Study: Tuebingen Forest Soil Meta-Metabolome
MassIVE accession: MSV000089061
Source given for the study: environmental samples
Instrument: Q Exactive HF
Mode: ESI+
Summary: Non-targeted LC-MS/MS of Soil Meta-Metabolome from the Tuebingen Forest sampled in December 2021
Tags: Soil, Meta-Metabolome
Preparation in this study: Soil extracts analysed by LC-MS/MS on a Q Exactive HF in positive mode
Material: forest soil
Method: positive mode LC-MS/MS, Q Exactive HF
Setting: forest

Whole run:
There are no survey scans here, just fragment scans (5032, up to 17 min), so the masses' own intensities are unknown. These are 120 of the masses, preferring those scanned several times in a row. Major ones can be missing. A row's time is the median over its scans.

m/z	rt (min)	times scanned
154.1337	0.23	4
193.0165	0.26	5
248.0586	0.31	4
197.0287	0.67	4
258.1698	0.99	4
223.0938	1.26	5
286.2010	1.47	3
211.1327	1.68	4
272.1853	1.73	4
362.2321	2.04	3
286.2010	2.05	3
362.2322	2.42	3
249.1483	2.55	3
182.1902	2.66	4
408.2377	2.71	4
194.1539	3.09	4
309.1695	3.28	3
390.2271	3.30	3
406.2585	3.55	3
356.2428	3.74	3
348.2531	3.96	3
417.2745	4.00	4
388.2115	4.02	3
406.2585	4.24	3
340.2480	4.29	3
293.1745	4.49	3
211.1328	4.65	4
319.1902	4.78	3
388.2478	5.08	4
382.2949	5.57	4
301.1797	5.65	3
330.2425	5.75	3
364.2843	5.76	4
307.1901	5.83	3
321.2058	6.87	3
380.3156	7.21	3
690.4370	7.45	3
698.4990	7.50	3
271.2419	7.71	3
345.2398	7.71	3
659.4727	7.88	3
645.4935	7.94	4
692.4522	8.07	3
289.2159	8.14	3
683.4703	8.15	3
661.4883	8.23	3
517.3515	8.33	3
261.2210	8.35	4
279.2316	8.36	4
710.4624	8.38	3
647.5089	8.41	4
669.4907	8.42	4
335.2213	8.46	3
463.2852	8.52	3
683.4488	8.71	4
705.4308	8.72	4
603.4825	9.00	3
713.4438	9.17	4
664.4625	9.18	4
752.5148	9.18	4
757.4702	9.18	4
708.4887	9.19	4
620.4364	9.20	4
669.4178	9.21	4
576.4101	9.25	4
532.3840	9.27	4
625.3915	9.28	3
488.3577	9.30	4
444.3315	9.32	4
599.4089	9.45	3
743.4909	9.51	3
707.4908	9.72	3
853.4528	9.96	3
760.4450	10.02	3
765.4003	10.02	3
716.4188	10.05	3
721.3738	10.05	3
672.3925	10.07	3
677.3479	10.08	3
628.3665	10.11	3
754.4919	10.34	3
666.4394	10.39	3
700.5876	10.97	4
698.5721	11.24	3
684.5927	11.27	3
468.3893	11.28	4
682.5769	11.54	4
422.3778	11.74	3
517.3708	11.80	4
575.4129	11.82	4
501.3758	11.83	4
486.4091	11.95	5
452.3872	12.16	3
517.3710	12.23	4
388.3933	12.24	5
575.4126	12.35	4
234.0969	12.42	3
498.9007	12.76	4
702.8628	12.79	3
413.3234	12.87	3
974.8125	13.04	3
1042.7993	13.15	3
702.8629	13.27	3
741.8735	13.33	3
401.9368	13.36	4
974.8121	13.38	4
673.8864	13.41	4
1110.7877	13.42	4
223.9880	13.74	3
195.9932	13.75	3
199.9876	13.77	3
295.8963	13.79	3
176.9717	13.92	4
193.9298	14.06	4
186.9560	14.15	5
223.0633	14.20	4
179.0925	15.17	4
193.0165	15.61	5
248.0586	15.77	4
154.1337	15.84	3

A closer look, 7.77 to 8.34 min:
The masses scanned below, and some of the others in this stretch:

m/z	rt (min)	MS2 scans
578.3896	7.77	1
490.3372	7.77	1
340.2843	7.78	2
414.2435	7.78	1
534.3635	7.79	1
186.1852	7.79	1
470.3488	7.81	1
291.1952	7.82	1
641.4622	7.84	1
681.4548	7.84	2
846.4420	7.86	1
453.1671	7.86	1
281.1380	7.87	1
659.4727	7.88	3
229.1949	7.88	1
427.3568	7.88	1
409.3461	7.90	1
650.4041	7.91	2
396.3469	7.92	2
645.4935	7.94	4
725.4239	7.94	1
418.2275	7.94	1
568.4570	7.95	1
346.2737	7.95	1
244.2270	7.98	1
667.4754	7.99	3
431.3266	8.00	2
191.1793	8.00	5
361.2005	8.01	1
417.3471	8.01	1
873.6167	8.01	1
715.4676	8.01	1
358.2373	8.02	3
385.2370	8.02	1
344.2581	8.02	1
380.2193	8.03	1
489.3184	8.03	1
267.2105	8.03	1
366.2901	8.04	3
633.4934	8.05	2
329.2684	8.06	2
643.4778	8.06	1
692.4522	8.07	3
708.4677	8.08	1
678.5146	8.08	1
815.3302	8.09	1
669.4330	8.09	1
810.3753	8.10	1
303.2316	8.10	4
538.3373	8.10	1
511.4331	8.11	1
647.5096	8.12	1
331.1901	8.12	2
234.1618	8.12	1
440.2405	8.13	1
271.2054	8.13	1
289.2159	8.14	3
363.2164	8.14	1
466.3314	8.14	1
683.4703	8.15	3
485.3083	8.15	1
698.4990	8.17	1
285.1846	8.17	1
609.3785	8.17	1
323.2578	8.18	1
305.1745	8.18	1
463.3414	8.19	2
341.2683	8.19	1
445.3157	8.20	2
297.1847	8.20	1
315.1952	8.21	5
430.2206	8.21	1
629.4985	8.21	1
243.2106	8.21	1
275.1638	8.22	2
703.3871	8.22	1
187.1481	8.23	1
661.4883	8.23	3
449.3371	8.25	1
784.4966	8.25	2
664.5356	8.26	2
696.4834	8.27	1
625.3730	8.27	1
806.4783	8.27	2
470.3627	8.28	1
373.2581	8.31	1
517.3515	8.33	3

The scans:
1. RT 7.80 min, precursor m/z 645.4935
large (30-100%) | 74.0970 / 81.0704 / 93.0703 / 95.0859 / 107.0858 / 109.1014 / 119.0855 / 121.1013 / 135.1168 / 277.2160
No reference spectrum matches. No formula scored well. By mass alone: 119.0855 C9H11+, 109.1014 C8H13+, 107.0858 C8H11+, 95.0859 C7H11+, 93.0703 C7H9+, 81.0704 C6H9+, 74.0970 C4H12N+.

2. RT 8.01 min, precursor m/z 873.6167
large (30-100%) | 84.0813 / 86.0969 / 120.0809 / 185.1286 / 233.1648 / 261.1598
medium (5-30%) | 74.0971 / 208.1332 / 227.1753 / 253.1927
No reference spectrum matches. No formula scored well. By mass alone: 120.0809 C8H10N+, 86.0969 C5H12N+, 84.0813 C5H10N+. Possible markers: 120.0809 (phenylalanine immonium), 86.0969 (leucine or isoleucine immonium), 84.0813 (lysine or pipecolate immonium).

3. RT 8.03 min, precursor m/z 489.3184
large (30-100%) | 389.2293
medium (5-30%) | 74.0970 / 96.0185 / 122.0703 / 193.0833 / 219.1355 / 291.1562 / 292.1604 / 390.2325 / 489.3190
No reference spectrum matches. No formula scored well. By mass alone: 74.0970 C4H12N+.

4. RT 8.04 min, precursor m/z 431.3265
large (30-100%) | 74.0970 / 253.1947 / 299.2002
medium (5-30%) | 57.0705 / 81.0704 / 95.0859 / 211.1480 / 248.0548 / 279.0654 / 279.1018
Best ion formula, uncertain: C26H43N2O3+.
Peak formulas, by exact mass:
- 57.0705 C4H9+
- 74.0970 C4H12N+
- 81.0704 C6H9+
- 95.0859 C7H11+
- 211.1480 C16H19+
- 253.1947 C19H25+
- 299.2002 C20H27O2+

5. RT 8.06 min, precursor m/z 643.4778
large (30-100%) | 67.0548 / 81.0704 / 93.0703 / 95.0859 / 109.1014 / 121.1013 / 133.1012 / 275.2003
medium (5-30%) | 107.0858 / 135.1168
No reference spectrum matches. No formula scored well. By mass alone: 109.1014 C8H13+, 107.0858 C8H11+, 95.0859 C7H11+, 93.0703 C7H9+, 81.0704 C6H9+.

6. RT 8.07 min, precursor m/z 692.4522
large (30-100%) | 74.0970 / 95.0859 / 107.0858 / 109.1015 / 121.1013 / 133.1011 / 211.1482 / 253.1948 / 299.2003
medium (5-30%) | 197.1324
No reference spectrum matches. No formula scored well. By mass alone: 109.1015 C8H13+, 107.0858 C8H11+, 95.0859 C7H11+.

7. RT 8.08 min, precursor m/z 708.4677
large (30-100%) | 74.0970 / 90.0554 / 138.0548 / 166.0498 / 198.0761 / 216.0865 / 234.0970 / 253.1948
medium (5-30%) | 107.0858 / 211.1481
Best ion formula, uncertain: C39H66NO10+.
Peak formulas, by exact mass:
- 74.0970 C4H12N+
- 90.0554 C3H8NO2+
- 107.0858 C8H11+
- 138.0548 C7H8NO2+
- 166.0498 C8H8NO3+
- 198.0761 C9H12NO4+
- 211.1481 C16H19+
- 216.0865 C9H14NO5+
- 234.0970 C9H16NO6+
- 253.1948 C19H25+

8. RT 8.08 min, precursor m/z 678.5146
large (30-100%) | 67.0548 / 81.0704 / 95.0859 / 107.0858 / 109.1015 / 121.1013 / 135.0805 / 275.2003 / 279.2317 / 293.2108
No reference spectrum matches. Formula candidates: C36H72NO10+, score 0.78. Under C36H72NO10+: peaks explained: 293.2108 C18H29O3+, 279.2317 C18H31O2+, 275.2003 C18H27O2+, 135.0805 C9H11O+, 109.1015 C8H13+, 107.0858 C8H11+, 95.0859 C7H11+, 81.0704 C6H9+, 67.0548 C5H7+.

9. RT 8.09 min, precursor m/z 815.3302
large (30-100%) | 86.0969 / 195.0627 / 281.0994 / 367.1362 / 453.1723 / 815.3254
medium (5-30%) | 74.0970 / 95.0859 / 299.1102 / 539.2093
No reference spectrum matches. No formula scored well. By mass alone: 95.0859 C7H11+, 86.0969 C5H12N+. Possible markers: 86.0969 (leucine or isoleucine immonium).

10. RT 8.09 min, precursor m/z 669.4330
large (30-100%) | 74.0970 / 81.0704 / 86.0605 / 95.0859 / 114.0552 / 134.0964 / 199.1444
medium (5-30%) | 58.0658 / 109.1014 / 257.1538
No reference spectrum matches. No formula scored well. By mass alone: 134.0964 C9H12N+, 114.0552 C5H8NO2+, 109.1014 C8H13+, 95.0859 C7H11+, 86.0605 C4H8NO+, 81.0704 C6H9+, 74.0970 C4H12N+.

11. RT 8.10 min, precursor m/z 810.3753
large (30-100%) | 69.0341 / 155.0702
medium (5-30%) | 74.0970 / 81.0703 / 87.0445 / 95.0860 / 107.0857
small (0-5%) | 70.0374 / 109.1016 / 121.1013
[M+NH4]+ of C36H56O19; best candidate, uncertain: CC(O)CC(=O)OC(C)CC(=O)OC(C)CC(=O)OC(C)CC(=O)OC(C)CC(=O)OC(C)CC(=O)OC(C)CC(=O)OC(C)CC(=O)OC(C)CC(=O)O. Another ion of the same compound would help confirm this.
Peak formulas, by exact mass:
- 69.0341 C4H5O+
- 81.0703 C6H9+
- 87.0445 C4H7O2+
- 95.0860 C7H11+
- 107.0857 C8H11+
- 109.1016 C8H13+
- 155.0702 C8H11O3+

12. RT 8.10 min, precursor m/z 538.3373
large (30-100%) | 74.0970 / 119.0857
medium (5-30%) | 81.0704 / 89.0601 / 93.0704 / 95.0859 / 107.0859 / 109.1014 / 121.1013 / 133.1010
Best ion formula, uncertain: C29H48NO8+.
Peak formulas, by exact mass:
- 74.0970 C4H12N+
- 81.0704 C6H9+
- 93.0704 C7H9+
- 95.0859 C7H11+
- 107.0859 C8H11+
- 109.1014 C8H13+
- 119.0857 C9H11+

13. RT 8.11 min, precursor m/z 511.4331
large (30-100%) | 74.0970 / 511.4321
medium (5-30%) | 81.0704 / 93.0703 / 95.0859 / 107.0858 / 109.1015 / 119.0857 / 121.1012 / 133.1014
C29H60NaO5+; most likely C29H60O5 as [M+Na]+. No structure assigned. Another ion of the same compound would help confirm this.
Peak formulas, by exact mass:
- 81.0704 C6H9+
- 93.0703 C7H9+
- 95.0859 C7H11+
- 107.0858 C8H11+
- 109.1015 C8H13+
- 119.0857 C9H11+
- 511.4321 C29H60NaO5+ precursor

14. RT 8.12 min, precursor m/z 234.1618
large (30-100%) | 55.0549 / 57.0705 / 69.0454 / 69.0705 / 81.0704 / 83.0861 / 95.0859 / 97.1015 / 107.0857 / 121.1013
Best ion formula, uncertain: C12H25ClNO+.
Possible structures for C12H24ClNO [M+H]+ (probability):
- 12-chlorododecanamide, NC(=O)CCCCCCCCCCCCl, p=0.37
- not listed, p=0.63
Peak formulas, by exact mass:
- 55.0549 C4H7+
- 57.0705 C4H9+
- 69.0705 C5H9+
- 81.0704 C6H9+
- 83.0861 C6H11+
- 95.0859 C7H11+
- 97.1015 C7H13+
- 107.0857 C8H11+

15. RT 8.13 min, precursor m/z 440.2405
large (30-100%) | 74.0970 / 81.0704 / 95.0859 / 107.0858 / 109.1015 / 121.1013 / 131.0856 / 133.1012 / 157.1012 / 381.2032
Best ion formula, uncertain: C24H35NNaO5+. Another ion of the same compound would help confirm this.
Peak formulas, by exact mass:
- 74.0970 C4H12N+
- 81.0704 C6H9+
- 95.0859 C7H11+
- 107.0858 C8H11+
- 109.1015 C8H13+
- 381.2032 C22H30NaO4+

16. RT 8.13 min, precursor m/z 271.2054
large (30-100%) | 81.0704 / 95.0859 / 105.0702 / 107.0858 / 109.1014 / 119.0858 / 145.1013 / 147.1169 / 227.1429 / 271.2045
Composition C19H27O+; not identified further.
Peak formulas, by exact mass:
- 81.0704 C6H9+
- 95.0859 C7H11+
- 105.0702 C8H9+
- 107.0858 C8H11+
- 109.1014 C8H13+
- 119.0858 C9H11+
- 227.1429 C16H19O+
- 271.2045 C19H27O+ precursor

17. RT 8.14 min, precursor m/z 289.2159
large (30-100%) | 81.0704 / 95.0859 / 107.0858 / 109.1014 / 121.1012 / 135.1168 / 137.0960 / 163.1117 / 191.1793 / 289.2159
Composition C19H29O2+; not identified further. Possibly formed in the source.
Peak formulas, by exact mass:
- 81.0704 C6H9+
- 95.0859 C7H11+
- 107.0858 C8H11+
- 109.1014 C8H13+
- 137.0960 C9H13O+
- 163.1117 C11H15O+
- 191.1793 C14H23+
- 289.2159 C19H29O2+ precursor

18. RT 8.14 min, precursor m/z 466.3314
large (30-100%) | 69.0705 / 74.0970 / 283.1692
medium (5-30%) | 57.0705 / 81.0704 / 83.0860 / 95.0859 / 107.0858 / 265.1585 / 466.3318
Best ion formula, uncertain: C30H44NO3+. Another ion of the same compound would help confirm this.
Peak formulas, by exact mass:
- 57.0705 C4H9+
- 69.0705 C5H9+
- 74.0970 C4H12N+
- 81.0704 C6H9+
- 83.0860 C6H11+
- 95.0859 C7H11+
- 107.0858 C8H11+
- 265.1585 C19H21O+
- 283.1692 C19H23O2+
- 466.3318 C30H44NO3+ precursor

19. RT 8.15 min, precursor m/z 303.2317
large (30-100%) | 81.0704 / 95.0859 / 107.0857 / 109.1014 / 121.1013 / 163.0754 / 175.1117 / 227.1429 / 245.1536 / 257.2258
Composition C20H31O2+; not identified further.
Peak formulas, by exact mass:
- 81.0704 C6H9+
- 95.0859 C7H11+
- 107.0857 C8H11+
- 109.1014 C8H13+
- 163.0754 C10H11O2+
- 175.1117 C12H15O+
- 245.1536 C16H21O2+
- 257.2258 C19H29+

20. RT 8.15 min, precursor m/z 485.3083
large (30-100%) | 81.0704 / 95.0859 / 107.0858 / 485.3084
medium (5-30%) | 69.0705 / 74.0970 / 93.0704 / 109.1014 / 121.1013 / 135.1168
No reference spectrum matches. No formula scored well. By mass alone: 109.1014 C8H13+, 107.0858 C8H11+, 95.0859 C7H11+, 93.0704 C7H9+, 81.0704 C6H9+, 74.0970 C4H12N+.

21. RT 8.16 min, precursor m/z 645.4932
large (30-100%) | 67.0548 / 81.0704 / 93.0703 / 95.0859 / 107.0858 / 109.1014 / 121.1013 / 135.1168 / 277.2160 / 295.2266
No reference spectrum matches. No formula scored well. By mass alone: 109.1014 C8H13+, 107.0858 C8H11+, 95.0859 C7H11+, 93.0703 C7H9+, 81.0704 C6H9+.

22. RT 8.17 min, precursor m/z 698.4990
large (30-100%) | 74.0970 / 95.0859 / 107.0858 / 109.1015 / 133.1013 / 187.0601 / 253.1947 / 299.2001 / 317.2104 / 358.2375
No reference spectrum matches. No formula scored well. By mass alone: 109.1015 C8H13+, 107.0858 C8H11+, 95.0859 C7H11+.

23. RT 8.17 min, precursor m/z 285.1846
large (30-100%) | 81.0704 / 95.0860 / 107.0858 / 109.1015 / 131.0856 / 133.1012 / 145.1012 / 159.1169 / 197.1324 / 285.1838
Composition C19H25O2+; not identified further.
Peak formulas, by exact mass:
- 81.0704 C6H9+
- 95.0860 C7H11+
- 107.0858 C8H11+
- 109.1015 C8H13+
- 197.1324 C15H17+
- 285.1838 C19H25O2+ precursor

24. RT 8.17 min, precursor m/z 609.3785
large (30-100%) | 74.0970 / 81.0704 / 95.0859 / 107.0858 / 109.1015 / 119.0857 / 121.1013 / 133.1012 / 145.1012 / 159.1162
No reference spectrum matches. No formula scored well. By mass alone: 119.0857 C9H11+, 109.1015 C8H13+, 107.0858 C8H11+, 95.0859 C7H11+, 81.0704 C6H9+, 74.0970 C4H12N+.

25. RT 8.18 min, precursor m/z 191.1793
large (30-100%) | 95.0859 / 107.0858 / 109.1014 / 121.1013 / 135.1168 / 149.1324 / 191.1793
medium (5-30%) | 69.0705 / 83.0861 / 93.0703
Composition C14H23+; not identified further.
Peak formulas, by exact mass:
- 69.0705 C5H9+
- 83.0861 C6H11+
- 93.0703 C7H9+
- 95.0859 C7H11+
- 107.0858 C8H11+
- 109.1014 C8H13+
- 149.1324 C11H17+
- 191.1793 C14H23+ precursor

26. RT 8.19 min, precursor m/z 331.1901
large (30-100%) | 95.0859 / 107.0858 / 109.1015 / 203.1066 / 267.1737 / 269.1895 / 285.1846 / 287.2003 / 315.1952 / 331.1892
Composition C20H27O4+; not identified further.
Peak formulas, by exact mass:
- 95.0859 C7H11+
- 107.0858 C8H11+
- 109.1015 C8H13+
- 203.1066 C13H15O2+
- 267.1737 C19H23O+
- 269.1895 C19H25O+
- 285.1846 C19H25O2+
- 287.2003 C19H27O2+
- 331.1892 C20H27O4+ precursor

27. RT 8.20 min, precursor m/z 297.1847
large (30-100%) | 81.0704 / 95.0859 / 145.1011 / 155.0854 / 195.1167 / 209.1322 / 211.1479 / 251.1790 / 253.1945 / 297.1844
Composition C20H25O2+; not identified further.
Peak formulas, by exact mass:
- 81.0704 C6H9+
- 95.0859 C7H11+
- 155.0854 C12H11+
- 195.1167 C15H15+
- 209.1322 C16H17+
- 211.1479 C16H19+
- 251.1790 C19H23+
- 253.1945 C19H25+
- 297.1844 C20H25O2+ precursor

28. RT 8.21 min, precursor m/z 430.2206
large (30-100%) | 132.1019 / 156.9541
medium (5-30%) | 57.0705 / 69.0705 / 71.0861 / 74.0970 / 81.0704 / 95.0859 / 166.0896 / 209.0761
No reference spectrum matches. No formula scored well. By mass alone: 132.1019 C6H14NO2+, 95.0859 C7H11+, 81.0704 C6H9+, 74.0970 C4H12N+.

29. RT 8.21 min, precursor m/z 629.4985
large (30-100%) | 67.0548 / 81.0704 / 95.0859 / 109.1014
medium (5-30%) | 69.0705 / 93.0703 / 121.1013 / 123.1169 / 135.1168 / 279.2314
Composition C36H69O8+; not identified further. Likely class: Fatty Acyls.
Peak formulas, by exact mass:
- 67.0548 C5H7+
- 69.0705 C5H9+
- 81.0704 C6H9+
- 93.0703 C7H9+
- 95.0859 C7H11+
- 109.1014 C8H13+
- 279.2314 C18H31O2+

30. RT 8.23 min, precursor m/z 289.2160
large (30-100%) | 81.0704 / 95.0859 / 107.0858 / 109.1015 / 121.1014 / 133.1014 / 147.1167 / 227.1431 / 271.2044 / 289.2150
Composition C19H29O2+; not identified further.
Peak formulas, by exact mass:
- 81.0704 C6H9+
- 95.0859 C7H11+
- 107.0858 C8H11+
- 109.1015 C8H13+
- 227.1431 C16H19O+
- 289.2150 C19H29O2+ precursor

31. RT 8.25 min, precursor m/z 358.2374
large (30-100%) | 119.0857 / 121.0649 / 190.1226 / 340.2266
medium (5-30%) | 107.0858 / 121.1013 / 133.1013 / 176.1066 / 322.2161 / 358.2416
Composition C22H32NO3+; not identified further.
Peak formulas, by exact mass:
- 107.0858 C8H11+
- 119.0857 C9H11+
- 121.0649 C8H9O+
- 176.1066 C11H14NO+
- 190.1226 C12H16NO+
- 322.2161 C22H28NO+
- 340.2266 C22H30NO2+
- 358.2416 C22H32NO3+ precursor

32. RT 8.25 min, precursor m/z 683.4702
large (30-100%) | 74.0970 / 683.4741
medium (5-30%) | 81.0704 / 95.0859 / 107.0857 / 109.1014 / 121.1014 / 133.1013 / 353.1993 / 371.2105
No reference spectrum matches. No formula scored well. By mass alone: 109.1014 C8H13+, 107.0857 C8H11+, 95.0859 C7H11+, 81.0704 C6H9+, 74.0970 C4H12N+.

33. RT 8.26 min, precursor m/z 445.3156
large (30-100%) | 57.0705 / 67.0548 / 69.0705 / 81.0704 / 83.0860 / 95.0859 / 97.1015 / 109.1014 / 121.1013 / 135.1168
Best ion formula, uncertain: C24H45O7+.
Peak formulas, by exact mass:
- 57.0705 C4H9+
- 67.0548 C5H7+
- 69.0705 C5H9+
- 81.0704 C6H9+
- 83.0860 C6H11+
- 95.0859 C7H11+
- 97.1015 C7H13+
- 109.1014 C8H13+

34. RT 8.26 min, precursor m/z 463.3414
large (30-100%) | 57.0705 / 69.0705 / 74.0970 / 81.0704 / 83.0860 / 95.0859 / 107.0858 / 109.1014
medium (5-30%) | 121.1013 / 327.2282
Composition C28H47O5+; not identified further. Likely class: Steroids and steroid derivatives.
Peak formulas, by exact mass:
- 57.0705 C4H9+
- 69.0705 C5H9+
- 81.0704 C6H9+
- 83.0860 C6H11+
- 95.0859 C7H11+
- 107.0858 C8H11+
- 109.1014 C8H13+

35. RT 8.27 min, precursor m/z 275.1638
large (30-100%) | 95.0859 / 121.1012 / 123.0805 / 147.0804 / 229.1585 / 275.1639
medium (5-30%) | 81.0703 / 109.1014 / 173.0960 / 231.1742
[M+H]+ of C17H22O3; a weak lead is Podocarpic acid, CC1(C(=O)O)CCCC2(C)c3cc(O)ccc3CCC12 or something close to it.
Possible structures for C17H22O3 [M+H]+ (probability):
- Podocarpic acid, CC1(C(=O)O)CCCC2(C)c3cc(O)ccc3CCC12, p=0.33
- 13-Hydroxy-8,11,13-podocarpatrien-18-oic acid, CC1(C(=O)O)CCCC2(C)c3ccc(O)cc3CCC12, p=0.16
- not listed, p=0.51
Peak formulas, by exact mass:
- 81.0703 C6H9+
- 95.0859 C7H11+
- 109.1014 C8H13+
- 123.0805 C8H11O+
- 173.0960 C12H13O+
- 229.1585 C16H21O+
- 231.1742 C16H23O+
- 275.1639 C17H23O3+ precursor

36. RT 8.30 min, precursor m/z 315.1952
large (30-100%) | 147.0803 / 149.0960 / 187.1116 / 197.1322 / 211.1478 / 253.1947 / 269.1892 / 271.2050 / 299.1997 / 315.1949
Composition C20H27O3+; not identified further. Likely class: Prenol lipids. Possibly formed in the source.
Peak formulas, by exact mass:
- 187.1116 C13H15O+
- 197.1322 C15H17+
- 211.1478 C16H19+
- 253.1947 C19H25+
- 315.1949 C20H27O3+ precursor

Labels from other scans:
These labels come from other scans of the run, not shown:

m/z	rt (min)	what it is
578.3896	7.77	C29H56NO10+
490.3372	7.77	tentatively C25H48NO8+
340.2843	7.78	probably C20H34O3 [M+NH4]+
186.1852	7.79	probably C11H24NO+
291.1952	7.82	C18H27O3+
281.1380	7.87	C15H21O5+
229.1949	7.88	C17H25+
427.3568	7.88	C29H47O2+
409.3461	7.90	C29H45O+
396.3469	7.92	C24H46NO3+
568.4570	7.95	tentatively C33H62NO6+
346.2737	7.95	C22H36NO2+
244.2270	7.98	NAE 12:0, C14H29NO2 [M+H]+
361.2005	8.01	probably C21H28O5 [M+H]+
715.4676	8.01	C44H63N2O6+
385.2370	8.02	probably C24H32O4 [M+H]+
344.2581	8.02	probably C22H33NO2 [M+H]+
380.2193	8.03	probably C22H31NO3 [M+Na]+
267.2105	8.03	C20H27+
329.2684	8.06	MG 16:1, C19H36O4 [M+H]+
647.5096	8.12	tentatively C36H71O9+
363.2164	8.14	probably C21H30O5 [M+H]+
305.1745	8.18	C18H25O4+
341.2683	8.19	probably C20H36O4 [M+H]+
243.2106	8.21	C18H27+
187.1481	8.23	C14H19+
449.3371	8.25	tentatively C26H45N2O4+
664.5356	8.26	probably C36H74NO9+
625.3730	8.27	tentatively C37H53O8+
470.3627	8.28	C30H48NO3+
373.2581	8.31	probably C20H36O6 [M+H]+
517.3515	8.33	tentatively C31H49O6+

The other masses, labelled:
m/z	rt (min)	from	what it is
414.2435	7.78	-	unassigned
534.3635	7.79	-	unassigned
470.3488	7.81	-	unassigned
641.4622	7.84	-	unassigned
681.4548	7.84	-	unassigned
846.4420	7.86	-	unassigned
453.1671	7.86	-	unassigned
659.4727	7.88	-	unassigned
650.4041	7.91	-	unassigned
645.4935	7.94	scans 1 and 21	unassigned
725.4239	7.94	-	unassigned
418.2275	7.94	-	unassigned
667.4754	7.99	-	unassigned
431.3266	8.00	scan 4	tentatively C26H43N2O3+
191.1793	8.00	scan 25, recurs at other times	C14H23+ (perhaps background, or a peak's tail)
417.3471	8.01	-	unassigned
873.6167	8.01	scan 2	unassigned
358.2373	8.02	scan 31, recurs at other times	C22H32NO3+ (perhaps background, or a peak's tail)
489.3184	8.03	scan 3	unassigned
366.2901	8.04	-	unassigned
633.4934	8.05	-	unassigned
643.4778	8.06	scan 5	unassigned
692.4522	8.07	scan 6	unassigned
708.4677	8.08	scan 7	tentatively C39H66NO10+
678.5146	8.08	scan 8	unassigned
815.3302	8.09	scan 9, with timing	probably [M+Na]+ of the molecule that gives 810.3753 (C36H56O19), usually a lab contaminant
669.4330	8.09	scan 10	unassigned
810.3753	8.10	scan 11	tentatively CC(O)CC(=O)OC(C)CC(=O)OC(C)CC(=O)OC(C)CC(=O)OC(C)CC(=O)OC(C)CC(=O)OC(C)CC(=O)OC(C)CC(=O)OC(C)CC(=O)O, C36H56O19 [M+NH4]+, usually a lab contaminant
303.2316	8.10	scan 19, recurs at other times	C20H31O2+ (perhaps background, or a peak's tail)
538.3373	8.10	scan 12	tentatively C29H48NO8+
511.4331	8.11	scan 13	probably C29H60O5 [M+Na]+
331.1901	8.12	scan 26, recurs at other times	C20H27O4+ (perhaps background, or a peak's tail)
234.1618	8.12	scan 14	tentatively C12H25ClNO+
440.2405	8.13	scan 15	tentatively C24H35NNaO5+
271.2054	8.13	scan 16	C19H27O+
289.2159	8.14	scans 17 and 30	C19H29O2+
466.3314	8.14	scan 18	tentatively C30H44NO3+
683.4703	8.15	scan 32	unassigned
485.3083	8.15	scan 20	unassigned
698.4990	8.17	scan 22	unassigned
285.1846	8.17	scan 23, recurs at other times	C19H25O2+ (perhaps background, or a peak's tail)
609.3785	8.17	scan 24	unassigned
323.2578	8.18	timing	probably [M+H-H2O]+ of the molecule that gives 341.2683 (C20H36O4)
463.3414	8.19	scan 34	C28H47O5+
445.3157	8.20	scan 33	tentatively C24H45O7+
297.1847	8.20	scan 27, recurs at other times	C20H25O2+ (perhaps background, or a peak's tail)
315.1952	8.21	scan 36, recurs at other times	C20H27O3+ (perhaps background, or a peak's tail)
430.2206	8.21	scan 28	unassigned
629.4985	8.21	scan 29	C36H69O8+
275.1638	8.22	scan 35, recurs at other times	tentatively Podocarpic acid or an isomer, C17H22O3 [M+H]+ (perhaps background, or a peak's tail)
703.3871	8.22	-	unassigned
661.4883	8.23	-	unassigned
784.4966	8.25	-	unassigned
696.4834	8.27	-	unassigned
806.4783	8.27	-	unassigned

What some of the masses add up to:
- At 8.10 min, 2 masses probably come from one molecule, tentatively CC(O)CC(=O)OC(C)CC(=O)OC(C)CC(=O)OC(C)CC(=O)OC(C)CC(=O)OC(C)CC(=O)OC(C)CC(=O)OC(C)CC(=O)OC(C)CC(=O)O (C36H56O19), usually a lab contaminant: 810.3753 [M+NH4]+ and 815.3302 [M+Na]+.
- At 8.19 min, 2 masses probably come from one molecule, C20H36O4: 341.2683 [M+H]+ and 323.2578 [M+H-H2O]+.